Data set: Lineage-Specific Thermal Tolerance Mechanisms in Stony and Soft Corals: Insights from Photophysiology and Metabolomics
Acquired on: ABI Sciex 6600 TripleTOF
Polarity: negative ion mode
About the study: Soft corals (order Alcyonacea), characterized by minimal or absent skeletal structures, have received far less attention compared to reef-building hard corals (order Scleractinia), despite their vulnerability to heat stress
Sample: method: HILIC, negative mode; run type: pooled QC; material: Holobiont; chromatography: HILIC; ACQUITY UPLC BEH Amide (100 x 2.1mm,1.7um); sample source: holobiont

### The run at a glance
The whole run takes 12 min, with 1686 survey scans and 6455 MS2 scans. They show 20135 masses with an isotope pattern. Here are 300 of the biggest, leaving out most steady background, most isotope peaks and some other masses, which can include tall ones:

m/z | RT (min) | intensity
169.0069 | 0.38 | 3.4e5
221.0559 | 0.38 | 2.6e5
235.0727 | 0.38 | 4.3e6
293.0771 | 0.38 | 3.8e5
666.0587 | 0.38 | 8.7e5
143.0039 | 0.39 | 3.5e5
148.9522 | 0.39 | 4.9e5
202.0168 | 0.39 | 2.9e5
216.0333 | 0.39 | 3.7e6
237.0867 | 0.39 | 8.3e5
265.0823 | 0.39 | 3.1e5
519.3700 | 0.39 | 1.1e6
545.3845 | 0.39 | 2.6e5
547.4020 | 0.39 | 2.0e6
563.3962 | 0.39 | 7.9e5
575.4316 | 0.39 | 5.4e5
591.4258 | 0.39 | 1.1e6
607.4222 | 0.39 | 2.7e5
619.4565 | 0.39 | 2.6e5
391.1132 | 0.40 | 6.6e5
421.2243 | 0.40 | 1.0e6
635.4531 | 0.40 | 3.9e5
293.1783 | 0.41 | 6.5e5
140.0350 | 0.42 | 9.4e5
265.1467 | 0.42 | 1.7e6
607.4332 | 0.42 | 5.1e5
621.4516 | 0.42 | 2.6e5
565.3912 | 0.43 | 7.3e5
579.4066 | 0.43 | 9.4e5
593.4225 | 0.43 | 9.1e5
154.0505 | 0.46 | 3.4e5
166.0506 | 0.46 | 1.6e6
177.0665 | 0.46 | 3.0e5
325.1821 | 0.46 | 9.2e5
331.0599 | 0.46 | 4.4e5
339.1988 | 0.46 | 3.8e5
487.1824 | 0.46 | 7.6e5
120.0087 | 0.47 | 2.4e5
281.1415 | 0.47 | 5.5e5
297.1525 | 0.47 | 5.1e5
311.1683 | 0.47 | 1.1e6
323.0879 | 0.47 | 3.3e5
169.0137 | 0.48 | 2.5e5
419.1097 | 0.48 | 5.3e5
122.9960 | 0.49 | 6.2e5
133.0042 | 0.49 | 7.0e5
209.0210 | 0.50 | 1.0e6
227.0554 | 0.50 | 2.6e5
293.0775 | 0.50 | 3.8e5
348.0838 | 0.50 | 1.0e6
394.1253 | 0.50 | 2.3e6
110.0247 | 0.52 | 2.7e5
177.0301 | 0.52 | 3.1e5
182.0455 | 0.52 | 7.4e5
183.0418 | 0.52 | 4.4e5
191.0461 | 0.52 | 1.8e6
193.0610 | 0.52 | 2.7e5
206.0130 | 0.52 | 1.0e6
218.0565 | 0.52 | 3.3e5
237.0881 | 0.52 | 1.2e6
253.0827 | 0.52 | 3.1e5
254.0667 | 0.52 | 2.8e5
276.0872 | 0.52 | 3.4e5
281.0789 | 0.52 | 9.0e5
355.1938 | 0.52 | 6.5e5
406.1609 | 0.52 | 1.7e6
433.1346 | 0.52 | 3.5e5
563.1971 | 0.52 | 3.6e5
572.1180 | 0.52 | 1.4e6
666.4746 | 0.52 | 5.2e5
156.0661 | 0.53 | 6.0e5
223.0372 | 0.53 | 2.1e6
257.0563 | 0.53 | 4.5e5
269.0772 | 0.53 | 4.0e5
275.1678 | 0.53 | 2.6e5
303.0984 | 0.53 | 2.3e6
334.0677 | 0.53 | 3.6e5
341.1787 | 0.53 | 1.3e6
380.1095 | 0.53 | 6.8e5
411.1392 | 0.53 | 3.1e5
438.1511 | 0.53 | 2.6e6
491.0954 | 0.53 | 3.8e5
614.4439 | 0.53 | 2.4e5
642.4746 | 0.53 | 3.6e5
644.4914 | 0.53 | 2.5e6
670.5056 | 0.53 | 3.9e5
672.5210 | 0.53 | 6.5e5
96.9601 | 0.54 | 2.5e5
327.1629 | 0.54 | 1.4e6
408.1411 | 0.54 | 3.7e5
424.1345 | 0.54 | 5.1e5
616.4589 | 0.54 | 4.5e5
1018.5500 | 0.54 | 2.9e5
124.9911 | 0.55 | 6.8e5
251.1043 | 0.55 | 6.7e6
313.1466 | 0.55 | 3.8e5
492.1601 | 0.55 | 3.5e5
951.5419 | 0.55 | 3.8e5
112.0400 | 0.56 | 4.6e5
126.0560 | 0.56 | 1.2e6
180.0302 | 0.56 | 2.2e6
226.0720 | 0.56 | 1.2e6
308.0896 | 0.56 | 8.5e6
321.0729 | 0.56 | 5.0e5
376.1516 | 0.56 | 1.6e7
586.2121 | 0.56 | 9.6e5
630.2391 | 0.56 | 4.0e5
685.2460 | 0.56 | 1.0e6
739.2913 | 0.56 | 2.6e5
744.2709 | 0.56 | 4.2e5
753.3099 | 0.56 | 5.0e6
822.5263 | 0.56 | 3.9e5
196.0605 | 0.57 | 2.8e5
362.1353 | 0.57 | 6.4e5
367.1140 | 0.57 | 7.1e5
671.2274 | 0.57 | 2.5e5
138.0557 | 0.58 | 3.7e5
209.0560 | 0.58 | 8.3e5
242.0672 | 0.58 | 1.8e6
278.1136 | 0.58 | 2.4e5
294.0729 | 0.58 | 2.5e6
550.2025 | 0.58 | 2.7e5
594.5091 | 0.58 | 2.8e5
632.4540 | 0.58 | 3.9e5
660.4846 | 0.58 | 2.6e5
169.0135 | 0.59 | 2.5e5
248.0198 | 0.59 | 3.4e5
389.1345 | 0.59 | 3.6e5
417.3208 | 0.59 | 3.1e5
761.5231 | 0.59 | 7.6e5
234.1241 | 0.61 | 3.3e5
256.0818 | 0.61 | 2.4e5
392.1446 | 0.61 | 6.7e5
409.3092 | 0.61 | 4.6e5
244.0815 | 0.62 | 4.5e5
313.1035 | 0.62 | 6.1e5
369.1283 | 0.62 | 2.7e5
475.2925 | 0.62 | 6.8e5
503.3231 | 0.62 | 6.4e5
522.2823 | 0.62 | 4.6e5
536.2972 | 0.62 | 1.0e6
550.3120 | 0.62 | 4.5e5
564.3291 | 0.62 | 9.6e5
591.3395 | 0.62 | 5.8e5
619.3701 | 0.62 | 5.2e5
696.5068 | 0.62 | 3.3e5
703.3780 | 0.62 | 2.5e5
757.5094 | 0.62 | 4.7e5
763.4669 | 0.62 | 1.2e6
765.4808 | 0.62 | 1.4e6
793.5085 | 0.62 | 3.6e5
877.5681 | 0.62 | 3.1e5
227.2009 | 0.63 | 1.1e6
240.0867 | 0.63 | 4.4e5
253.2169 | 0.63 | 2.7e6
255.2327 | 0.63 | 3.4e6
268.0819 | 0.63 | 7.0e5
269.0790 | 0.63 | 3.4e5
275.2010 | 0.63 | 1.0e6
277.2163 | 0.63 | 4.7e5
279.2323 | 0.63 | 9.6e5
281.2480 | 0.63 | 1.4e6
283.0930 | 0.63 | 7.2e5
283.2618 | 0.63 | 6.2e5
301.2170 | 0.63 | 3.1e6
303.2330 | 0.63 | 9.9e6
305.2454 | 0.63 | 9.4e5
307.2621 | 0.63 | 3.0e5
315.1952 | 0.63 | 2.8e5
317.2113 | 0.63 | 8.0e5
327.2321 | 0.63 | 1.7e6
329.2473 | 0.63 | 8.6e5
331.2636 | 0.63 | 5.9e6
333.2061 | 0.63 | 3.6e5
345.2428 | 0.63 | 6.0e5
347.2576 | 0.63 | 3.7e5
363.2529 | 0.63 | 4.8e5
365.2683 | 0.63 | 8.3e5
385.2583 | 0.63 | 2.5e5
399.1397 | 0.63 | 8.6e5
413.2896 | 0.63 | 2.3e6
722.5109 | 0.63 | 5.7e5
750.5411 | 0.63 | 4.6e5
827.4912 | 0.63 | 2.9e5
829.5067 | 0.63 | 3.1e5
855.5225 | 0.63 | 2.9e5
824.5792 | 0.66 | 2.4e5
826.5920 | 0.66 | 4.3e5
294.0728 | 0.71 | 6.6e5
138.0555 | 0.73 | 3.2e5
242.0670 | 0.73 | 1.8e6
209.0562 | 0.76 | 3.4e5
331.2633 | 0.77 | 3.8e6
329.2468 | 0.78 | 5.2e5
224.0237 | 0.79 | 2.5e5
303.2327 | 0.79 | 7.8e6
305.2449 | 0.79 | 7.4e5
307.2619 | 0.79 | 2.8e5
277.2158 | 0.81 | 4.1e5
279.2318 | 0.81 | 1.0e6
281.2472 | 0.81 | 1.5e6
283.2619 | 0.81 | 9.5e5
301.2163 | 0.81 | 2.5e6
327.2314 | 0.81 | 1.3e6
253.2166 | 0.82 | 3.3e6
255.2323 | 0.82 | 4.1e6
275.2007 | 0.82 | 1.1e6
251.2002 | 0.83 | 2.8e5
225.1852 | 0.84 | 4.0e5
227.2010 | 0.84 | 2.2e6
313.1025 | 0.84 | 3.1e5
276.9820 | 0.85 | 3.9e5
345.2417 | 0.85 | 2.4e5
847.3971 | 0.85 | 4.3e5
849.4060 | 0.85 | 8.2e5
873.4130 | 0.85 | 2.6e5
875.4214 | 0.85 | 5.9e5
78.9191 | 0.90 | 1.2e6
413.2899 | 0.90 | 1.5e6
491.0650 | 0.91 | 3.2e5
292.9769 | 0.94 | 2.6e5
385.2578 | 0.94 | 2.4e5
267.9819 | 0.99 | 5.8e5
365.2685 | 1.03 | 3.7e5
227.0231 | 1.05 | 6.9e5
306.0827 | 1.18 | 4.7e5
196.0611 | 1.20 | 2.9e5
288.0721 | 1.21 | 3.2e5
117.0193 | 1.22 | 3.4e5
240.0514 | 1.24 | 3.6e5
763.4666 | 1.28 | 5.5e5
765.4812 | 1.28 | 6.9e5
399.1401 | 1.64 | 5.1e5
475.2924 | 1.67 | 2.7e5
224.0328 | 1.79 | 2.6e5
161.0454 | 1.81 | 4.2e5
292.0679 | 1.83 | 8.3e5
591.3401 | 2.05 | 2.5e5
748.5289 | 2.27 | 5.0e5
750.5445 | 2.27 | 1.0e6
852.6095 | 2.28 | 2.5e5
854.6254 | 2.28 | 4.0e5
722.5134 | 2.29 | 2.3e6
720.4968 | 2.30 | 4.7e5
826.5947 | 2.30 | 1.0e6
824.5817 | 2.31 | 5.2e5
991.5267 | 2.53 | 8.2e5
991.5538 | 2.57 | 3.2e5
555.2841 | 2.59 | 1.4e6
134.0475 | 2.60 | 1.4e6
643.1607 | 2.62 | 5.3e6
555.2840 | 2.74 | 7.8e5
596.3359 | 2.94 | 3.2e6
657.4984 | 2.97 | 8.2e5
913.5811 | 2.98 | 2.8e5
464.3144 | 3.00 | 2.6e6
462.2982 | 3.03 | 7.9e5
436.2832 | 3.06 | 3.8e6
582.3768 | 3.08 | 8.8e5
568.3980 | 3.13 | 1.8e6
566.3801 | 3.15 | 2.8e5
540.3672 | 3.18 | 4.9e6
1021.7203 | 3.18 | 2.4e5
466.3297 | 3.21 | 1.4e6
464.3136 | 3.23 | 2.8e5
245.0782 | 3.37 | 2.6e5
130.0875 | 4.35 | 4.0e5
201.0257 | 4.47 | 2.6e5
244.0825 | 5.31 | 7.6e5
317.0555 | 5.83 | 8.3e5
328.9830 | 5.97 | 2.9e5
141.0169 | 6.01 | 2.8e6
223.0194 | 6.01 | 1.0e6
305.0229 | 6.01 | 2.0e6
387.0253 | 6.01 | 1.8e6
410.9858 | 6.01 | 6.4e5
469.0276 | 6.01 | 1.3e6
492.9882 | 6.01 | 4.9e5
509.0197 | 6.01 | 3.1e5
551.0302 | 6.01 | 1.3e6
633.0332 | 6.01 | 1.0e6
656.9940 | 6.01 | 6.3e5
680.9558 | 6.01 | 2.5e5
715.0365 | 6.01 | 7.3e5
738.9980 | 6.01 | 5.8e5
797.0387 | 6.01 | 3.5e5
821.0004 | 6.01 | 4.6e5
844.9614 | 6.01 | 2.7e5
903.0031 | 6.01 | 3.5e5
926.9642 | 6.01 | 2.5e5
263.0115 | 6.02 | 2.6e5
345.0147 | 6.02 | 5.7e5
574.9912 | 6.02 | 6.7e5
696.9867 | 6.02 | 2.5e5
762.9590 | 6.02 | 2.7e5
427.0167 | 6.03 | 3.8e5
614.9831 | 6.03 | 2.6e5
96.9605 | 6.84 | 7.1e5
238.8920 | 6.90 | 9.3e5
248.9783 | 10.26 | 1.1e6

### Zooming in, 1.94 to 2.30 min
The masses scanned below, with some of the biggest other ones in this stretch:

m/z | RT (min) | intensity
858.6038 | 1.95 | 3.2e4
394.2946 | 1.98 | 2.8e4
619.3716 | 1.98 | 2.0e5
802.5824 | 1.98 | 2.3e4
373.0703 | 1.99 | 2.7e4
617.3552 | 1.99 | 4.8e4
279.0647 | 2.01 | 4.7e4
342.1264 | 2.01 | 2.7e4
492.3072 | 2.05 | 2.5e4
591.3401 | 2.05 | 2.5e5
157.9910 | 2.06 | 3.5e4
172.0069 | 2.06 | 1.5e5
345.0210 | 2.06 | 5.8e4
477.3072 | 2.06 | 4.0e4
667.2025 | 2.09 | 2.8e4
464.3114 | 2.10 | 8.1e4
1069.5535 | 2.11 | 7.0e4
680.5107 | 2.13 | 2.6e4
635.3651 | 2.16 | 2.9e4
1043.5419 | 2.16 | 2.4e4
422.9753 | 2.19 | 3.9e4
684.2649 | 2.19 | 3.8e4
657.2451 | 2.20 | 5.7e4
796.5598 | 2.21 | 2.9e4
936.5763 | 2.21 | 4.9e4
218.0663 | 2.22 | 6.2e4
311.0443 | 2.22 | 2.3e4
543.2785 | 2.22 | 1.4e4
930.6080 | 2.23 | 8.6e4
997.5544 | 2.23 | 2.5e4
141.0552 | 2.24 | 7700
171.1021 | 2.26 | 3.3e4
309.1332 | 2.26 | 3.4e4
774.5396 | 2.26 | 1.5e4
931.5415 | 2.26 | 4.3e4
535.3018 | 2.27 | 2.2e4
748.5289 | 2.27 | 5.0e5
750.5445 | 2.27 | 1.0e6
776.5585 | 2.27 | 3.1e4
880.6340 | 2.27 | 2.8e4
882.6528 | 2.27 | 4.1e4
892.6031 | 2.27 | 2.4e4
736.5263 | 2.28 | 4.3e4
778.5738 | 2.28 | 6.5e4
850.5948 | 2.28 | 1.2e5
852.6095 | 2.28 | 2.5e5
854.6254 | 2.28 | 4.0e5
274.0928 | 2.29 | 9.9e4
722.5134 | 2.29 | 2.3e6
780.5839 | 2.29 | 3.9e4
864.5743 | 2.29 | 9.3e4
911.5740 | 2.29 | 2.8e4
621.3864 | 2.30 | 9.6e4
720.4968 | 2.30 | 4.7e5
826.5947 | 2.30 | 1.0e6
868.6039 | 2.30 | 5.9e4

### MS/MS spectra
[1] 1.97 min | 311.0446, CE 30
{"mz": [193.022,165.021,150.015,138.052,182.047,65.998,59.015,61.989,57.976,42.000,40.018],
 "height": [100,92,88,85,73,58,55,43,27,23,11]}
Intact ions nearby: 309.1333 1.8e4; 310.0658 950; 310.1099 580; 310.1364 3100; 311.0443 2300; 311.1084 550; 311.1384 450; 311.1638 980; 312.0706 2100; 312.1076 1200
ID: Tentative formulas, best first: C11H11N4O5S-, score 0.60. If C11H11N4O5S-: fragment formulas: 182.047 C8H8NO4-, 65.998 C3NO-, 59.015 C2H3O2-, 57.976 CNS-, 42.000 CNO-, 40.018 C2H2N-. The spectrum may be mixed.

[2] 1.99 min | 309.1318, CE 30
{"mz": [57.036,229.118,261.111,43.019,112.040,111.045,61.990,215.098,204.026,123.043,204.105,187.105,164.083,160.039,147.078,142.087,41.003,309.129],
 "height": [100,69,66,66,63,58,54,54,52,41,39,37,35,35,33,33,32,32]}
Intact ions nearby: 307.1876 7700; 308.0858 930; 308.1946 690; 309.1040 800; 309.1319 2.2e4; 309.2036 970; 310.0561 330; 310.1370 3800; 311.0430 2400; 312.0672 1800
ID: Ion formula probably C16H21O6-. This scan alone may not settle the call. Some main peaks are unassigned, so the spectrum may be mixed.

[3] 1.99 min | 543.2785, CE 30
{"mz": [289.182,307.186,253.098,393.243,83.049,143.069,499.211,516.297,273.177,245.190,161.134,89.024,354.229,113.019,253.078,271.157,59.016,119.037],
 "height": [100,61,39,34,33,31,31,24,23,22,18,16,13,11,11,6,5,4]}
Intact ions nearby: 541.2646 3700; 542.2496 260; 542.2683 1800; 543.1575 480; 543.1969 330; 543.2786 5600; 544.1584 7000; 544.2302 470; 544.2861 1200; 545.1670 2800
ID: Ion formula probably C27H43O11-. This scan alone may not settle the call. (p = 0.73).
Peak assignments: 83.049 C5H7O-; 89.024 C3H5O3-; 161.134 C12H17-; 245.190 C17H25O-; 271.157 C14H23O5-; 289.182 C18H25O3-; 393.243 C26H33O3-

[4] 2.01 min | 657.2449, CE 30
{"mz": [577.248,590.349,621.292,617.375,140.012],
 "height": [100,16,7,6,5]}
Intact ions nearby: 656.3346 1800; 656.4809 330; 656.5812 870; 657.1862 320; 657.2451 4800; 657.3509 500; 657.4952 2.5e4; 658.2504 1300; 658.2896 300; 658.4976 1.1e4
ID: Tentative formulas, best first: C24H41N4O17-, score 0.09. The spectrum may be mixed.

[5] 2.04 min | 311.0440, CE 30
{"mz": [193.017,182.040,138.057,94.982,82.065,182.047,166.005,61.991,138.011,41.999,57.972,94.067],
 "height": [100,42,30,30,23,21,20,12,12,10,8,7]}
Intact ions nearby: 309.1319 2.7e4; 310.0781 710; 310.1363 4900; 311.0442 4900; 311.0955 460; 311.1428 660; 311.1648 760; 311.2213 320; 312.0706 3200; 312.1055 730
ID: Tentative formulas, best first: C11H11N4O5S-, score 0.37. By mass alone: 94.067 C6H8N-.

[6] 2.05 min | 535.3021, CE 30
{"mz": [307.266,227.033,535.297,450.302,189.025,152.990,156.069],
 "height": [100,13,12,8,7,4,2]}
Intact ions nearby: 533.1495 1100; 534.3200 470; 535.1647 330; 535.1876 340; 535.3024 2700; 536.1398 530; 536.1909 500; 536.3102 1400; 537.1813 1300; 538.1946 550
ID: Tentatively the lipid LPG 20:2 (C26H49O9P, [M-H]-). (p = 0.59).
Peak assignments: 307.266 C20H35O2-

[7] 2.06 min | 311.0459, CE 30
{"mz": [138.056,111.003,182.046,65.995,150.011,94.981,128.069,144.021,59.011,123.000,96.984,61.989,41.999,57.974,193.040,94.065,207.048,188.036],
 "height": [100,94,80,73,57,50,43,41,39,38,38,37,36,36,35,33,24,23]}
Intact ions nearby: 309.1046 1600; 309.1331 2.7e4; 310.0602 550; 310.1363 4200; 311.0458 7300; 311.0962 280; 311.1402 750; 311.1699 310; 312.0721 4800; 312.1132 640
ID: Tentative formulas, best first: C11H11N4O5S-, score 0.23.

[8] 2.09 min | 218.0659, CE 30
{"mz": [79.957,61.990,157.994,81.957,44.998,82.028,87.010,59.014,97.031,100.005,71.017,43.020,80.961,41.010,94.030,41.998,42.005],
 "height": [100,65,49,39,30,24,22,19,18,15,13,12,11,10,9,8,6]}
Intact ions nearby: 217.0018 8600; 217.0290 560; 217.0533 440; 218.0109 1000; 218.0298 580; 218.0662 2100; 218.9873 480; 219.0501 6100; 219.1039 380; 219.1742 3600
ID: Ion formula C8H12NO6-; adduct and structure open. This scan alone may not settle the call. Some main peaks are unassigned, so the spectrum may be mixed.

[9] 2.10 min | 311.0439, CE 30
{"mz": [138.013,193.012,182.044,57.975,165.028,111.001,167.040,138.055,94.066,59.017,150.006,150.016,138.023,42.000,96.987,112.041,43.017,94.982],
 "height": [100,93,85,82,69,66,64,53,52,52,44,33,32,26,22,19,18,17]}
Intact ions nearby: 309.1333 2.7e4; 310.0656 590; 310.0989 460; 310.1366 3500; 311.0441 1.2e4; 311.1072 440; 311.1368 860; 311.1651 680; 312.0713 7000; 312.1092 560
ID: Tentative formulas, best first: C11H11N4O5S-, score 0.27. By mass alone: 112.041 C5H6NO2-.

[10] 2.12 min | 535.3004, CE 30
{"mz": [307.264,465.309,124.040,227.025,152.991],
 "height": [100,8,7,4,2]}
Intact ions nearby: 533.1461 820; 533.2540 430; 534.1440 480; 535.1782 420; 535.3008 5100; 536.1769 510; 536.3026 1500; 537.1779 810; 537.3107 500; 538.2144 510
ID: Tentatively the lipid LPG 20:2 (C26H49O9P, [M-H]-). This scan alone may not settle the call. (p = 0.65).
Peak assignments: 307.264 C20H35O2-

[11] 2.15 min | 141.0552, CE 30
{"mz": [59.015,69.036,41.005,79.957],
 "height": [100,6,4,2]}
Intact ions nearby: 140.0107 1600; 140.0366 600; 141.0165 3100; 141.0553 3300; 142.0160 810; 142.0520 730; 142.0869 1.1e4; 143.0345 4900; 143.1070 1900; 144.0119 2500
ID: C7H9O3-; most likely C7H10O3 as [M-H]-. No structure assigned. (p = 0.87).
Peak assignments: 59.015 C2H3O2-; 69.036 C4H5O-

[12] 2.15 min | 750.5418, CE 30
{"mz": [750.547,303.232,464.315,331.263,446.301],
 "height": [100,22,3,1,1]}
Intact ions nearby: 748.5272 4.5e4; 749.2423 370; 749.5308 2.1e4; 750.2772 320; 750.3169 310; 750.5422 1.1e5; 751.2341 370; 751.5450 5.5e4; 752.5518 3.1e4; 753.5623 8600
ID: C43H77NO7P-; most likely C43H78NO7P as [M-H]-. No structure assigned. (p = 0.98). Likely class: Glycerophospholipids.
Peak assignments: 303.232 C20H31O2-; 331.263 C22H35O2-; 464.315 C23H47NO6P-; 750.547 precursor

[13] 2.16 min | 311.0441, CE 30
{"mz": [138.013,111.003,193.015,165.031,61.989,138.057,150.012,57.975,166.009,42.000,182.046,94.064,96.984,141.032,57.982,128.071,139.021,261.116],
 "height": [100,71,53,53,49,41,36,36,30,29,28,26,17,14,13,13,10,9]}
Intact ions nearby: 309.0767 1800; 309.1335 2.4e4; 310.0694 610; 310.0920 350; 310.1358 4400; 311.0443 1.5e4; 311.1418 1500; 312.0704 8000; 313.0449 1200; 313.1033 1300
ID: Tentative formulas, best first: C11H11N4O5S-, score 0.32.

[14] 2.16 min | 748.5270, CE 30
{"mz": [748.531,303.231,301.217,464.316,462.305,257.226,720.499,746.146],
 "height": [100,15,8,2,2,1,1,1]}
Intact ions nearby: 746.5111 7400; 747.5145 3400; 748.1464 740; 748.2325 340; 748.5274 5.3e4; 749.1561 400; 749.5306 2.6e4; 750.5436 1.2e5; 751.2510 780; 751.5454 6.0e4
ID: C43H75NO7P-; most likely C43H76NO7P as [M-H]-. No structure assigned. (p = 0.99). Likely class: Glycerophospholipids.
Peak assignments: 257.226 C19H29-; 301.217 C20H29O2-; 303.231 C20H31O2-; 464.316 C23H47NO6P-; 720.499 C41H71NO7P-; 748.531 precursor

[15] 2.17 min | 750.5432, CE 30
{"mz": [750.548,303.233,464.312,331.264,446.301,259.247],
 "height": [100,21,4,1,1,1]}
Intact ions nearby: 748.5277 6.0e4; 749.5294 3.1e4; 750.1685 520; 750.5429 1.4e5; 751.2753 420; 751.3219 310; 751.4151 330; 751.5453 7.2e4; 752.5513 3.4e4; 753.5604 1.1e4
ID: C43H77NO7P-; most likely C43H78NO7P as [M-H]-. No structure assigned. (p = 0.98). Likely class: Glycerophospholipids.
Peak assignments: 303.233 C20H31O2-; 464.312 C23H47NO6P-; 750.548 precursor

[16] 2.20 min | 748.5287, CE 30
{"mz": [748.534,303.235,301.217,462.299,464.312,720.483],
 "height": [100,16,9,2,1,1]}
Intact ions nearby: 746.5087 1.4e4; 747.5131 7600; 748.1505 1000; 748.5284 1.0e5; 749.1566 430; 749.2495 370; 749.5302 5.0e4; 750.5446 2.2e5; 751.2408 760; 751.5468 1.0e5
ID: C43H75NO7P-; most likely C43H76NO7P as [M-H]-. No structure assigned. (p = 0.99). Likely class: Glycerophospholipids.
Peak assignments: 301.217 C20H29O2-; 303.235 C20H31O2-; 462.299 C23H45NO6P-; 464.312 C23H47NO6P-; 748.534 precursor

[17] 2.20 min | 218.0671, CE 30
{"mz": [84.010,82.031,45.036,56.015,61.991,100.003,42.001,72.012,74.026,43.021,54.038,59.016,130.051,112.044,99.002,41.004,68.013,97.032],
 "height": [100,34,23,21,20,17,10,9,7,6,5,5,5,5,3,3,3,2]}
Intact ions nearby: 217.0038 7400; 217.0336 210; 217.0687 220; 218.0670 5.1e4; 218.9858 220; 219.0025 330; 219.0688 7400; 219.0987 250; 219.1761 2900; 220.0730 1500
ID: Ion formula C8H12NO6-; adduct and structure open. (p = 0.96). Likely class: Carboxylic acids and derivatives.
Peak assignments: 56.015 C2H2NO-; 74.026 C2H4NO2-; 82.031 C4H4NO-; 84.010 C3H2NO2-; 100.003 C3H2NO3-; 130.051 C5H8NO3-

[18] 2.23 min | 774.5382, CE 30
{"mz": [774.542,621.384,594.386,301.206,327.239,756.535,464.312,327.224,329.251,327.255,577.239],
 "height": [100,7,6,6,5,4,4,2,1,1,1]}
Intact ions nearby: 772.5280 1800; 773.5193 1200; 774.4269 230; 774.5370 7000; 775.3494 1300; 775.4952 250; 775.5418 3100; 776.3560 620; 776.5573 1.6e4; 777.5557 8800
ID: C45H77NO7P-; most likely C45H78NO7P as [M-H]-. No structure assigned. (p = 0.89). Likely class: Glycerophospholipids. This scan alone may not settle the call.
Peak assignments: 327.255 C19H35O4-; 329.251 C22H33O2-; 464.312 C23H47NO6P-; 756.535 C45H75NO6P-; 774.542 precursor

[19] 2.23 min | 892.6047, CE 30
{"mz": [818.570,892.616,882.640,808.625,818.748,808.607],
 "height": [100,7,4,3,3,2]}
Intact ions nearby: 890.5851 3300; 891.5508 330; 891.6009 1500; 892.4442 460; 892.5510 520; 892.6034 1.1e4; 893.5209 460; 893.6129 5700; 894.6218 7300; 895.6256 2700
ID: Tentatively the lipid PC 40:6 (C48H84NO8P, [M+CH3COO]-). (p = 0.54).
Peak assignments: 818.570 C47H81NO8P-; 892.616 precursor

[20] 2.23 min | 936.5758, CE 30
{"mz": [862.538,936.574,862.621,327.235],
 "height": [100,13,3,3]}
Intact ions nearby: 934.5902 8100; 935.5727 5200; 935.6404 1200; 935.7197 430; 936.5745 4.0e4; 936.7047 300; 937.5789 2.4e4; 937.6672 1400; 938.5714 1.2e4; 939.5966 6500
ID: Probably PC 44:12, C52H80NO8P, as [M+CH3COO]-. (p = 0.84).
Peak assignments: 862.538 C51H77NO8P-; 936.574 precursor

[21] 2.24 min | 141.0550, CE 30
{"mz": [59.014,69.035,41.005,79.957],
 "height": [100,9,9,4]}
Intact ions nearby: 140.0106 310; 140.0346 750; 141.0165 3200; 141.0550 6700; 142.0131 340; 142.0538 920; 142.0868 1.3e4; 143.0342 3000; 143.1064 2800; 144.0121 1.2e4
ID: C7H9O3-; most likely C7H10O3 as [M-H]-. No structure assigned. (p = 0.87).
Peak assignments: 41.005 C2HO-; 59.014 C2H3O2-; 69.035 C4H5O-

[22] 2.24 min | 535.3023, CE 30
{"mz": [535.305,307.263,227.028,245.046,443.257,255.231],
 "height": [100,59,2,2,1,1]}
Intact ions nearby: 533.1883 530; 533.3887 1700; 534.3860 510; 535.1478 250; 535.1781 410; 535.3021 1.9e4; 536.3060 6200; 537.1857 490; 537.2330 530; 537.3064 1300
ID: Tentatively the lipid LPG 20:2 (C26H49O9P, [M-H]-). (p = 0.61).
Peak assignments: 307.263 C20H35O2-; 535.305 precursor

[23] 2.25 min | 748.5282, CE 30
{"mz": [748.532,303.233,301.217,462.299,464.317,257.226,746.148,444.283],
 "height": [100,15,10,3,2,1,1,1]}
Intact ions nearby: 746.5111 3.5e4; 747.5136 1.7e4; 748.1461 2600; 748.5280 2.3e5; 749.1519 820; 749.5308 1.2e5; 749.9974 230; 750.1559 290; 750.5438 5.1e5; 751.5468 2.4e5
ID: C43H75NO7P-; most likely C43H76NO7P as [M-H]-. No structure assigned. (p = 0.99). Likely class: Glycerophospholipids.
Peak assignments: 257.226 C19H29-; 301.217 C20H29O2-; 303.233 C20H31O2-; 462.299 C23H45NO6P-; 464.317 C23H47NO6P-; 748.532 precursor

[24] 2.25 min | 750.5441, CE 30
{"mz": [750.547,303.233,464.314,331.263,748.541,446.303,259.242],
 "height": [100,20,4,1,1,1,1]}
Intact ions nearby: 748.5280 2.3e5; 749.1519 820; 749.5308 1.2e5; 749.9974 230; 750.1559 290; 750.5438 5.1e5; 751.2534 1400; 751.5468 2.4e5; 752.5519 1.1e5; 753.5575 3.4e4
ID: C43H77NO7P-; most likely C43H78NO7P as [M-H]-. No structure assigned. (p = 0.98). Likely class: Glycerophospholipids.
Peak assignments: 303.233 C20H31O2-; 331.263 C22H35O2-; 464.314 C23H47NO6P-

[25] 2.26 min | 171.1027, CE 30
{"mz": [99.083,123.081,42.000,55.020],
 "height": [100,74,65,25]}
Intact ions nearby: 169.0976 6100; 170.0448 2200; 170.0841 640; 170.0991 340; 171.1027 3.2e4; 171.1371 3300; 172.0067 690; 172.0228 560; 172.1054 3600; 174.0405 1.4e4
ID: C9H15O3-; most likely C9H16O3 as [M-H]-. No structure assigned. Some main peaks are unassigned, so the spectrum may be mixed.

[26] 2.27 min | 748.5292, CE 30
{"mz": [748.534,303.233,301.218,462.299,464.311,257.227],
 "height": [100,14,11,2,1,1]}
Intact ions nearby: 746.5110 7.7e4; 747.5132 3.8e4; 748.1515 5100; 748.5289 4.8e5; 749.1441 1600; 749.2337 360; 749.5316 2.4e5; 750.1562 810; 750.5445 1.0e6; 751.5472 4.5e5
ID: C43H75NO7P-; most likely C43H76NO7P as [M-H]-. No structure assigned. (p = 0.99). Likely class: Glycerophospholipids.
Peak assignments: 257.227 C19H29-; 301.218 C20H29O2-; 303.233 C20H31O2-; 462.299 C23H45NO6P-; 464.311 C23H47NO6P-; 748.534 precursor

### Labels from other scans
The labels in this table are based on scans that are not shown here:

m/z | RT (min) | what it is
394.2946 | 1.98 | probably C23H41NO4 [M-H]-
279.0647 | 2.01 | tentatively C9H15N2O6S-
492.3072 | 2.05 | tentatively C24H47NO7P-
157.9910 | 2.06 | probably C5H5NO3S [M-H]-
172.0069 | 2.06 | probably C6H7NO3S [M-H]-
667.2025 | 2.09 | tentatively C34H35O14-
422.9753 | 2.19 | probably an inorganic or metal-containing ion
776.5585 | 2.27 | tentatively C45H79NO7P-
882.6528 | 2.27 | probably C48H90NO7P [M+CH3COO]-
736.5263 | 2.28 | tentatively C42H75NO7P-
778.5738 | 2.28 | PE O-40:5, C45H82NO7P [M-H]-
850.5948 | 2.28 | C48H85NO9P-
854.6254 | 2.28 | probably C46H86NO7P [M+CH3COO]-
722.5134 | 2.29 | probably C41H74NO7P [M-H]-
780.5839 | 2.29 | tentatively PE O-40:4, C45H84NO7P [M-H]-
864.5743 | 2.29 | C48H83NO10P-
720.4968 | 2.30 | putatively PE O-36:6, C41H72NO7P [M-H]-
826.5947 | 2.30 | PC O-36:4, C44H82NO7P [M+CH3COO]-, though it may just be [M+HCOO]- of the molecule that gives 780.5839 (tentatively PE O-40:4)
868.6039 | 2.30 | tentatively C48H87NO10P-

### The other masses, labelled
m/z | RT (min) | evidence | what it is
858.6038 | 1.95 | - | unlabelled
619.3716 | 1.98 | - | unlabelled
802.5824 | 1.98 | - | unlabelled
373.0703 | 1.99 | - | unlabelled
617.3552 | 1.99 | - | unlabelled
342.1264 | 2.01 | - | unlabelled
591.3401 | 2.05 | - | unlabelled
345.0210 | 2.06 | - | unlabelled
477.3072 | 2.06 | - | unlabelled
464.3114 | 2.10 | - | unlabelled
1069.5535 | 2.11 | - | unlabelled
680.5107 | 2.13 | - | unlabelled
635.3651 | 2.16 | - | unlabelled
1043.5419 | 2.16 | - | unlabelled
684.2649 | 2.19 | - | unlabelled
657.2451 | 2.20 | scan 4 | unlabelled
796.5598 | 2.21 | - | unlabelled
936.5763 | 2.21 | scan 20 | likely PC 44:12, C52H80NO8P [M+CH3COO]-
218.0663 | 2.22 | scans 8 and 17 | probably C8H12NO6- (the spectrum may be mixed)
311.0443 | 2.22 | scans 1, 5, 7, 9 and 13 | unlabelled
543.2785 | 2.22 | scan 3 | tentatively C27H43O11-
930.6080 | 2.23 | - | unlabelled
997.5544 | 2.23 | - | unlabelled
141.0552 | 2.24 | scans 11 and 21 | probably C7H10O3 [M-H]-
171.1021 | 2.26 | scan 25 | probably C9H16O3 [M-H]- (the spectrum may be mixed)
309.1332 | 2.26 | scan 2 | tentatively C16H21O6- (the spectrum may be mixed)
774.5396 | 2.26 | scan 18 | probably C45H78NO7P [M-H]-
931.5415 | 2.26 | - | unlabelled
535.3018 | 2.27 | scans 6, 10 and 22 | tentatively LPG 20:2, C26H49O9P [M-H]-
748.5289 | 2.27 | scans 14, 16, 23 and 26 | probably C43H76NO7P [M-H]-
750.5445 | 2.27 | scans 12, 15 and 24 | probably C43H78NO7P [M-H]-
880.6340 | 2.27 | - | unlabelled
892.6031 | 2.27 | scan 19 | tentatively PC 40:6, C48H84NO8P [M+CH3COO]-
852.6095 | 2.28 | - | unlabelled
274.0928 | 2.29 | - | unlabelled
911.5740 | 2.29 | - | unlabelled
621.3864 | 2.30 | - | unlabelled